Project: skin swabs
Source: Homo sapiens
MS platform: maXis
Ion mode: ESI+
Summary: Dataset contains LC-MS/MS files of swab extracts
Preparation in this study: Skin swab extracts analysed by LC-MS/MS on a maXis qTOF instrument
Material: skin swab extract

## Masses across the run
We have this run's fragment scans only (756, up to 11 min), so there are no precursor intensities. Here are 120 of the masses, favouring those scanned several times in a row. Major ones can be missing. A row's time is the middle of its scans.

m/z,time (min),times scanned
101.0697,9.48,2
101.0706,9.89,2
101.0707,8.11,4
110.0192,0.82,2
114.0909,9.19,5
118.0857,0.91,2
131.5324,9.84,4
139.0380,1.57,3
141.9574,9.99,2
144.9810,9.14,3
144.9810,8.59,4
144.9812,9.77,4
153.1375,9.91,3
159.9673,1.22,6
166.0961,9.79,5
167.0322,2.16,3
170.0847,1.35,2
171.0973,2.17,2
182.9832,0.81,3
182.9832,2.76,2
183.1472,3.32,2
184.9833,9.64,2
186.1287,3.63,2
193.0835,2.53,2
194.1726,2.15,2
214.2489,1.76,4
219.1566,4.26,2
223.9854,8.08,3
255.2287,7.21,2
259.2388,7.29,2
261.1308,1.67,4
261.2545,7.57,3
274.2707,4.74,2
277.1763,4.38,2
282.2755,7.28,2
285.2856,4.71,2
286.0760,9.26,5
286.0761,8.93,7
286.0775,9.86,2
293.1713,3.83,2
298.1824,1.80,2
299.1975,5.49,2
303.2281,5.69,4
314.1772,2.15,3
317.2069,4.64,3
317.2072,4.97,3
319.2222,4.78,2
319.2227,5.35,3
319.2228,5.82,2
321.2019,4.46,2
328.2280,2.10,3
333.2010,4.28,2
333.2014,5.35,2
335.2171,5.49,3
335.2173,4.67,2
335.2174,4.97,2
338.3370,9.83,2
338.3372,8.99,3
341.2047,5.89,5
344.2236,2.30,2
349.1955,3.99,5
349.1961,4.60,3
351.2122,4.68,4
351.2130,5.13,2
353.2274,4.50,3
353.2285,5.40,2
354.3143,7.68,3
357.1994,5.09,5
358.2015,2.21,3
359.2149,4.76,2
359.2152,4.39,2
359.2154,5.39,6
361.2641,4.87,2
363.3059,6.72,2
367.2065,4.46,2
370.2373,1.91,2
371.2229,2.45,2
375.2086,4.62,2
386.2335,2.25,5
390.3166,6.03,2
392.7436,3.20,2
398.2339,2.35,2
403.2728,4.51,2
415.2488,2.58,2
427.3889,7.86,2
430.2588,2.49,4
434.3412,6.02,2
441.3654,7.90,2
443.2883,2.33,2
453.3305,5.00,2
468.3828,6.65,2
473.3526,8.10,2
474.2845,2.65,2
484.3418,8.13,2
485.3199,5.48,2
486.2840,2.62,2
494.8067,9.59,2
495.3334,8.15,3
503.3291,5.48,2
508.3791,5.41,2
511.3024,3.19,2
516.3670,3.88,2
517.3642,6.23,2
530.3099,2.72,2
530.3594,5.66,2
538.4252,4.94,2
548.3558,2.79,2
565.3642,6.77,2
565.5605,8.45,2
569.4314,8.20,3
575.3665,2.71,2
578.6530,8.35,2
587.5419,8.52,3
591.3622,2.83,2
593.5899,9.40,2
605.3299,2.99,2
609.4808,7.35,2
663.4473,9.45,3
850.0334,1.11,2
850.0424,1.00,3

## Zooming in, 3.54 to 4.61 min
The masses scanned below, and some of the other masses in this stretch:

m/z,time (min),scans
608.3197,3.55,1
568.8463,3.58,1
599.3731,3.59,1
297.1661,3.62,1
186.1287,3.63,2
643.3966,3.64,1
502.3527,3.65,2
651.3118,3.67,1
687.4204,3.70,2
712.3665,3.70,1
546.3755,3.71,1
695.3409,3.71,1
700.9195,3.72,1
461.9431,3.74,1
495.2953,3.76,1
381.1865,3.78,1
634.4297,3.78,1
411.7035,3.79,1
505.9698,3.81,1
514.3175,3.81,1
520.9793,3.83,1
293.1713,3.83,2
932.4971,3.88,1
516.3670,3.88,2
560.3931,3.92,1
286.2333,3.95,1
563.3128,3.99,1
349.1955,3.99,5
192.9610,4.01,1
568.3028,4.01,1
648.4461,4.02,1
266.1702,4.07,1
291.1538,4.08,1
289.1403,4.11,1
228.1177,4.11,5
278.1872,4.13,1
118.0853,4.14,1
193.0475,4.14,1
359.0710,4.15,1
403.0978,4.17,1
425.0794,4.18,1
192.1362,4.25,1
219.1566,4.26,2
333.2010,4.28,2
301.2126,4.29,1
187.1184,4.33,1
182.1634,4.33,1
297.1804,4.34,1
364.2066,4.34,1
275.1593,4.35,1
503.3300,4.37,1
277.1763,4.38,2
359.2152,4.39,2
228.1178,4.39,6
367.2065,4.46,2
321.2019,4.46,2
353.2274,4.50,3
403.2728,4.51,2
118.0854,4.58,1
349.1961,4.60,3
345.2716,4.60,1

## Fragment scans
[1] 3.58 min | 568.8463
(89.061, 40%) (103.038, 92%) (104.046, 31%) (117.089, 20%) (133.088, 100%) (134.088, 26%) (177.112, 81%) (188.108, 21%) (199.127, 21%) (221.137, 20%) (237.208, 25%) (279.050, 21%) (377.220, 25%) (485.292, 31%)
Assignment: By mass alone: 103.038 C4H7O3+, 89.061 C4H9O2+. Often a marker: 89.061 (polyethylene glycol unit); isomers are possible.

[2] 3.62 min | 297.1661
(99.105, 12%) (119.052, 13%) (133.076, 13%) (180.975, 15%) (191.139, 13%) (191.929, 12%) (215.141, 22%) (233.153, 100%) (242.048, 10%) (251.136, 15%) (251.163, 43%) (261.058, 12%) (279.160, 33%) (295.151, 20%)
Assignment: C16H25O5+; most likely C16H24O5 as [M+H]+. No structure assigned. A better scan would help confirm this.
Fragment ions: 215.141: C15H19O+; 233.153: C15H21O2+ loss of CH2O2 + H2O; 251.163: C15H23O3+ loss of CH2O2; 279.160: C16H23O4+ loss of H2O

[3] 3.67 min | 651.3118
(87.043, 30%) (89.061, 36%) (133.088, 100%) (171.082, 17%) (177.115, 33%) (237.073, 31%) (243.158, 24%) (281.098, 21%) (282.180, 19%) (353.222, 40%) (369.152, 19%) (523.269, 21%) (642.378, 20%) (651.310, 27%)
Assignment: By mass alone: 89.061 C4H9O2+, 87.043 C4H7O2+. Often a marker: 89.061 (polyethylene glycol unit); isomers are possible.

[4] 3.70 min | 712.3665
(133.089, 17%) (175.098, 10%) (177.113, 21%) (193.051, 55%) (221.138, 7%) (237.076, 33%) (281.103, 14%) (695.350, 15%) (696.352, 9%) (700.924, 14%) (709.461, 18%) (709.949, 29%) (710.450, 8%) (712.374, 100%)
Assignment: Tentative composition C32H58NO16+. A better scan would help confirm this.
Fragment ions: 175.098: C8H15O4+; 177.113: C8H17O4+; 193.051: C10H9O4+; 221.138: C10H21O5+; 237.076: C12H13O5+; 281.103: C14H17O6+; 695.350: C32H55O16+ loss of NH3; 712.374: precursor

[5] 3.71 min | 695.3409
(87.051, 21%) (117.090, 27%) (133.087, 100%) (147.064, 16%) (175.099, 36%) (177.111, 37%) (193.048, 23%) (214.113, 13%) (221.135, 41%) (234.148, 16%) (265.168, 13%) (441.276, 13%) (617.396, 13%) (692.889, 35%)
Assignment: Tentative composition C32H55O16+. This ion alone may not settle the call.
Fragment ions: 117.090: C6H13O2+; 133.087: C6H13O3+; 147.064: C6H11O4+; 177.111: C8H17O4+; 193.048: C10H9O4+; 221.135: C17H17+

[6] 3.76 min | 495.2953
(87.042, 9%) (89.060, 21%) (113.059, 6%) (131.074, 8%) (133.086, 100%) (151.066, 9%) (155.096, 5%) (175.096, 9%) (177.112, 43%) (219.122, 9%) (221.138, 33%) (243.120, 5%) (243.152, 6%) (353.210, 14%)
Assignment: By mass alone: 89.060 C4H9O2+, 87.042 C4H7O2+. Often a marker: 89.060 (polyethylene glycol unit); isomers are possible.

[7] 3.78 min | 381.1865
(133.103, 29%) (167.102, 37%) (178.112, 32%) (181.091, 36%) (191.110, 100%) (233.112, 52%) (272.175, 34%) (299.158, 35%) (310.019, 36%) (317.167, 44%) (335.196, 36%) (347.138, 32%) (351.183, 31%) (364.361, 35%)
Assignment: Neutral losses: CH2O2 + H2O to 317.167.

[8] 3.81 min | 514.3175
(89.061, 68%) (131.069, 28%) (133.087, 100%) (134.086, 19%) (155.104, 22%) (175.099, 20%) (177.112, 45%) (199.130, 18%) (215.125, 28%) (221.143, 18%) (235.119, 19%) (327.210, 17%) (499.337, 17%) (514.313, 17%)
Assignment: Tentative composition C23H48NO11+. A better scan would help confirm this.
Structure candidates, most likely first: C#CCOCCOCCOCCOCCOCCOCCOCCOCCOCCOCCO as [M+NH4]+: 15%; CC(C)(C)OC(=O)NCCOCCOCCOCCOCCOCCOCCOCCOCCO as [M+H]+: 3%; not listed: 82%
Fragment ions: 89.061: C4H9O2+; 131.069: C6H11O3+; 133.087: C6H13O3+; 177.112: C8H17O4+; 199.130: C11H19O3+; 215.125: C11H19O4+

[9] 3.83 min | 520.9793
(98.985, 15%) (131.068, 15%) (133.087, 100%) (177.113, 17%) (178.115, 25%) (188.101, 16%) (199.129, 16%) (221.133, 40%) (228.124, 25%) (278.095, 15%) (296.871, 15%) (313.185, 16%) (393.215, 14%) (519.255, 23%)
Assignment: Unassigned.

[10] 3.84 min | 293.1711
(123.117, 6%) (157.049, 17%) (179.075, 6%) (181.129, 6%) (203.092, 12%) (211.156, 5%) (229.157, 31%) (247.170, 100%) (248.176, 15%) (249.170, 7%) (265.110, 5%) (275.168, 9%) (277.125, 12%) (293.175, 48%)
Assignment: C17H25O4+; most likely C17H24O4 as [M+H]+. No structure assigned. A better scan would help confirm this.
Fragment ions: 123.117: C9H15+; 157.049: C7H9O4+; 229.157: C16H21O+ loss of CH2O2 + H2O; 247.170: C16H23O2+ loss of CH2O2; 293.175: precursor

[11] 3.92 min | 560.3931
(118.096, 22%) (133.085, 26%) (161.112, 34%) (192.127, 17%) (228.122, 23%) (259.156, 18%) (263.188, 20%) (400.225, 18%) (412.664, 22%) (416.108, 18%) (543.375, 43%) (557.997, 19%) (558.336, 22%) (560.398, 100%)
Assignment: By mass alone: 118.096 C4H12N3O+.

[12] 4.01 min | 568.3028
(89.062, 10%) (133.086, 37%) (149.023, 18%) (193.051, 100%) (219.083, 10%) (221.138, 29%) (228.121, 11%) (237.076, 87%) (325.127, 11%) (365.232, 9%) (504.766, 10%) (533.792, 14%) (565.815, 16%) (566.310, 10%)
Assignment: Not annotated.

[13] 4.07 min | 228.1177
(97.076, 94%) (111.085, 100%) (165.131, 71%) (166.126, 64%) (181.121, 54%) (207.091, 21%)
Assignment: Composition C9H19NNaO4+; not identified further. This ion alone may not settle the call.

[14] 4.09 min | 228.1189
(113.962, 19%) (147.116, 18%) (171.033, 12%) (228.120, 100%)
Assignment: Tentative composition C9H19NNaO4+. This ion alone may not settle the call.

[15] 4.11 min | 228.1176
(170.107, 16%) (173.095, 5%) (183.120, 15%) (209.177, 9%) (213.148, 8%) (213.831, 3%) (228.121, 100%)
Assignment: Composition C9H19NNaO4+; not identified further. This ion alone may not settle the call.

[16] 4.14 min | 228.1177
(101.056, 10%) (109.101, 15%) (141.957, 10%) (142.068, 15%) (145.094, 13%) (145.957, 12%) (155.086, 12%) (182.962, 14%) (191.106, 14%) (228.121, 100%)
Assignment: Composition C9H19NNaO4+; not identified further. This ion alone may not settle the call.

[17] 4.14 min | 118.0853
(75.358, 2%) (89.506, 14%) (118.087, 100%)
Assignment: Tentative composition C5H12NO2+. A better scan would help confirm this.

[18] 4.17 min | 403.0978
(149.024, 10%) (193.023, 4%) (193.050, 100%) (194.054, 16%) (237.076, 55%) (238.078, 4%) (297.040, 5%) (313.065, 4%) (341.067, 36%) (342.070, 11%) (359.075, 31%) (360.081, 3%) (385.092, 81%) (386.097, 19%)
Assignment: [M+H]+ of C20H18O9; best candidate, uncertain: O=C(O)c1ccc(C(=O)OCCOC(=O)c2ccc(C(=O)OCCO)cc2)cc1. Class: Benzene and substituted derivatives.
Structure candidates for C20H18O9 [M+H]+, most likely first: O=C(O)c1ccc(C(=O)OCCOC(=O)c2ccc(C(=O)OCCO)cc2)cc1: 56%; O=C(O)c1ccc(C(=O)OCCOCCOC(=O)c2ccc(C(=O)O)cc2)cc1: 3%; not listed: 41%
Fragment ions: 149.024: C8H5O3+; 193.050: C10H9O4+; 237.076: C12H13O5+; 297.040: C16H9O6+; 341.067: C18H13O7+ loss of C2H6O2; 359.075: C18H15O8+ loss of C2H4O; 385.092: C20H17O8+ loss of H2O

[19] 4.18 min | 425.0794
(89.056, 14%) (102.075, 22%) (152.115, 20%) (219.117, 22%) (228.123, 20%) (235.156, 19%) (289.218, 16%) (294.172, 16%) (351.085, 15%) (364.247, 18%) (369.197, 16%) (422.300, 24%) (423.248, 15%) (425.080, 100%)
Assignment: Appears at about the same time as scan 18, and together they fit one molecule, C20H18O9, as [M+H]+ there and [M+Na]+ here. So this ion is probably C20H18NaO9+.

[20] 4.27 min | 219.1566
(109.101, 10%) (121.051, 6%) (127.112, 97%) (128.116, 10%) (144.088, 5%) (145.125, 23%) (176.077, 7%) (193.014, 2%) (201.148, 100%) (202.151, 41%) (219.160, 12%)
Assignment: A weak lead: MG 8:0, C11H22O4, [M+H]+.
Fragment ions: 109.101: C8H13+; 121.051: C4H9O4+ loss of C7H14; 127.112: C8H15O+ loss of C3H8O3; 201.148: C11H21O3+ loss of H2O; 219.160: precursor

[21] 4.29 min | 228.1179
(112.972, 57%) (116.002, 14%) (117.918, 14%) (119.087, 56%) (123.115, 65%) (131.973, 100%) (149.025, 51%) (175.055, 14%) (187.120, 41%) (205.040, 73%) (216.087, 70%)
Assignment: Tentative composition C9H19NNaO4+. This ion alone may not settle the call.

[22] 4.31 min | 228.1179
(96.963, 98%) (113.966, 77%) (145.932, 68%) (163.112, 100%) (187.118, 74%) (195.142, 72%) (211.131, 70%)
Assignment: Composition C9H19NNaO4+; not identified further. This ion alone may not settle the call.

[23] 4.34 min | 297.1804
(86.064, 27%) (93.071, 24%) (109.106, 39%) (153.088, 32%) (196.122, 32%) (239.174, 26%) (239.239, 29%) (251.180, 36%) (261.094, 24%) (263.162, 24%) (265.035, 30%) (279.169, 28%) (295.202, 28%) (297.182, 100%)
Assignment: Neutral losses: H2O to 279.169. By mass alone: 93.071 C7H9+.

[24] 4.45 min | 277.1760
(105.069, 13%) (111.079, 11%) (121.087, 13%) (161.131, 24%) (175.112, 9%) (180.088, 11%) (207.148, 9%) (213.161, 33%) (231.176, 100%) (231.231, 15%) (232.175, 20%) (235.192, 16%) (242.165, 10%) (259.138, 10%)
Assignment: Tentative composition C17H25O3+. A better scan would help confirm this.
Fragment ions: 105.069: C8H9+; 111.079: C7H11O+; 121.087: C5H13O3+; 161.131: C12H17+; 175.112: C12H15O+; 213.161: C16H21+ loss of CH2O2 + H2O; 231.176: C16H23O+ loss of CH2O2

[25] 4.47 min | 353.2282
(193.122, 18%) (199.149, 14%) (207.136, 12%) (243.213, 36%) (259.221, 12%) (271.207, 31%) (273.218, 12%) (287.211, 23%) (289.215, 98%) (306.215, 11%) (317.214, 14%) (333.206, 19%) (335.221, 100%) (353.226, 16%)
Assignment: C20H33O5+; most likely C20H32O5 as [M+H]+. No structure assigned. A better scan would help confirm this.
Structure candidates for C20H32O5 [M+H]+, most likely first: CC1(C(=O)O)CCCC2(C)C3CCC4(O)CC3(CCC12)CC4(O)CO: 12%; not listed: 88%
Fragment ions: 193.122: C12H17O2+; 207.136: C13H19O2+; 243.213: C18H27+; 271.207: C19H27O+; 273.218: C19H29O+ loss of CH4O4; 289.215: C19H29O2+ loss of CH2O2 + H2O; 317.214: C20H29O3+ loss of 2 H2O; 335.221: C20H31O4+ loss of H2O

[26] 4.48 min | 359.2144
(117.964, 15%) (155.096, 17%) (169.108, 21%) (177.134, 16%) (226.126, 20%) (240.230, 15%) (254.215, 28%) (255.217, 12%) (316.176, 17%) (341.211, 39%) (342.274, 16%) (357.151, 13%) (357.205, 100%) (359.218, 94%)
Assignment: Tentative composition C20H32NaO4+. This ion alone may not settle the call.

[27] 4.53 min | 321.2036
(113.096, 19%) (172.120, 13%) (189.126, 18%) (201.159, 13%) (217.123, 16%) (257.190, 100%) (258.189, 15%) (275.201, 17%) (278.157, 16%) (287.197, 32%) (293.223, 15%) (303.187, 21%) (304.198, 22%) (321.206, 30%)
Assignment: Tentative composition C19H29O4+. A better scan would help confirm this.

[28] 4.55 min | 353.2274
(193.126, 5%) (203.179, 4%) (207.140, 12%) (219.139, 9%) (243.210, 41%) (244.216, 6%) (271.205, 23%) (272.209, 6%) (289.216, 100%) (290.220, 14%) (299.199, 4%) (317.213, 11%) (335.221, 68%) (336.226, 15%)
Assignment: C20H33O5+; most likely C20H32O5 as [M+H]+. No structure assigned. A better scan would help confirm this.
Fragment ions: 207.140: C13H19O2+; 219.139: C14H19O2+; 243.210: C18H27+; 271.205: C19H27O+; 289.216: C19H29O2+ loss of CH2O2 + H2O; 299.199: C20H27O2+ loss of 3 H2O; 317.213: C20H29O3+ loss of 2 H2O; 335.221: C20H31O4+ loss of H2O

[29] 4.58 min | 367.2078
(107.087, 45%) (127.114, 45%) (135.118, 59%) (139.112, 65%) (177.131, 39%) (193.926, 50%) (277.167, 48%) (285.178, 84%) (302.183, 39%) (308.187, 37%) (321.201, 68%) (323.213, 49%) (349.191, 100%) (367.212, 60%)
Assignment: Tentative composition C20H31O6+. This ion alone may not settle the call. Much of the strong signal is not assigned to this ion.

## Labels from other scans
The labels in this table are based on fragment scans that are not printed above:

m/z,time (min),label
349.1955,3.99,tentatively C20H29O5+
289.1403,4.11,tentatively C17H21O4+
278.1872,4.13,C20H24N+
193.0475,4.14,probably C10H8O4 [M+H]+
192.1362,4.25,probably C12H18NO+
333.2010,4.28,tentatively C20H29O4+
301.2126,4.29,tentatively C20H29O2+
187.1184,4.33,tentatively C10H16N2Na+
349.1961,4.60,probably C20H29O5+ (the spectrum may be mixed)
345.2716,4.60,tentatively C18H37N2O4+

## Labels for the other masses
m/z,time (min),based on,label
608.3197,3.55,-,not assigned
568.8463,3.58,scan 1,not assigned
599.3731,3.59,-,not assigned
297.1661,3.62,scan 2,probably C16H24O5 [M+H]+
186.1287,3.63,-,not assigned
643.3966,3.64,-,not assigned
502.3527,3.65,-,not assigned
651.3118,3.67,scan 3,not assigned
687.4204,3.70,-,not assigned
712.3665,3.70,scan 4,tentatively C32H58NO16+
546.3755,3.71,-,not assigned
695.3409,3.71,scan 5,tentatively C32H55O16+
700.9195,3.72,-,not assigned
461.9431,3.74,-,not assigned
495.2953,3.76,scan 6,not assigned
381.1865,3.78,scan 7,not assigned
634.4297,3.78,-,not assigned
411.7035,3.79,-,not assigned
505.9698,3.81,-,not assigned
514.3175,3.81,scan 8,tentatively C23H48NO11+
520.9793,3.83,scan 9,not assigned
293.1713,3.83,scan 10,probably C17H24O4 [M+H]+
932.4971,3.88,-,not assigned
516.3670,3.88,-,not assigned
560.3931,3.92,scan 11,not assigned
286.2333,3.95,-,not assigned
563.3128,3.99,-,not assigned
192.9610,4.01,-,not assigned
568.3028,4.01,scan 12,not assigned
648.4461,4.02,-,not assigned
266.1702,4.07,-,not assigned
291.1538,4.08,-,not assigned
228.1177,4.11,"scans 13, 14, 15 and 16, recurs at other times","probably C9H19NNaO4+ (perhaps background, or a peak's tail)"
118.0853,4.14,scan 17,tentatively C5H12NO2+
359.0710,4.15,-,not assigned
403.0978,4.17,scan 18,"tentatively O=C(O)c1ccc(C(=O)OCCOC(=O)c2ccc(C(=O)OCCO)cc2)cc1, C20H18O9 [M+H]+, usually a lab contaminant"
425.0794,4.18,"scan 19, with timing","probably [M+Na]+ of the molecule that gives 403.0978 (C20H18O9), usually a lab contaminant"
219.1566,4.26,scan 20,"tentatively MG 8:0, C11H22O4 [M+H]+"
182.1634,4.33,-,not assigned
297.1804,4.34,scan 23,not assigned
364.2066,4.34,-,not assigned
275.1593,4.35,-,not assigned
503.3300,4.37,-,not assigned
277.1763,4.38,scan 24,tentatively C17H25O3+
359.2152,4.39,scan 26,tentatively C20H32NaO4+
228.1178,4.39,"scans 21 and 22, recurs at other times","tentatively C9H19NNaO4+ (perhaps background, or a peak's tail)"
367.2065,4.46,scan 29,tentatively C20H31O6+ (the spectrum may be mixed)
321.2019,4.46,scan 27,tentatively C19H29O4+
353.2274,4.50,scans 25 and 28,probably C20H32O5 [M+H]+
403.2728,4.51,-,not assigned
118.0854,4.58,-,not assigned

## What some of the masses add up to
- At 4.17 min, 2 masses probably come from one molecule, tentatively O=C(O)c1ccc(C(=O)OCCOC(=O)c2ccc(C(=O)OCCO)cc2)cc1 (C20H18O9), usually a lab contaminant: 403.0978 [M+H]+ and 425.0794 [M+Na]+.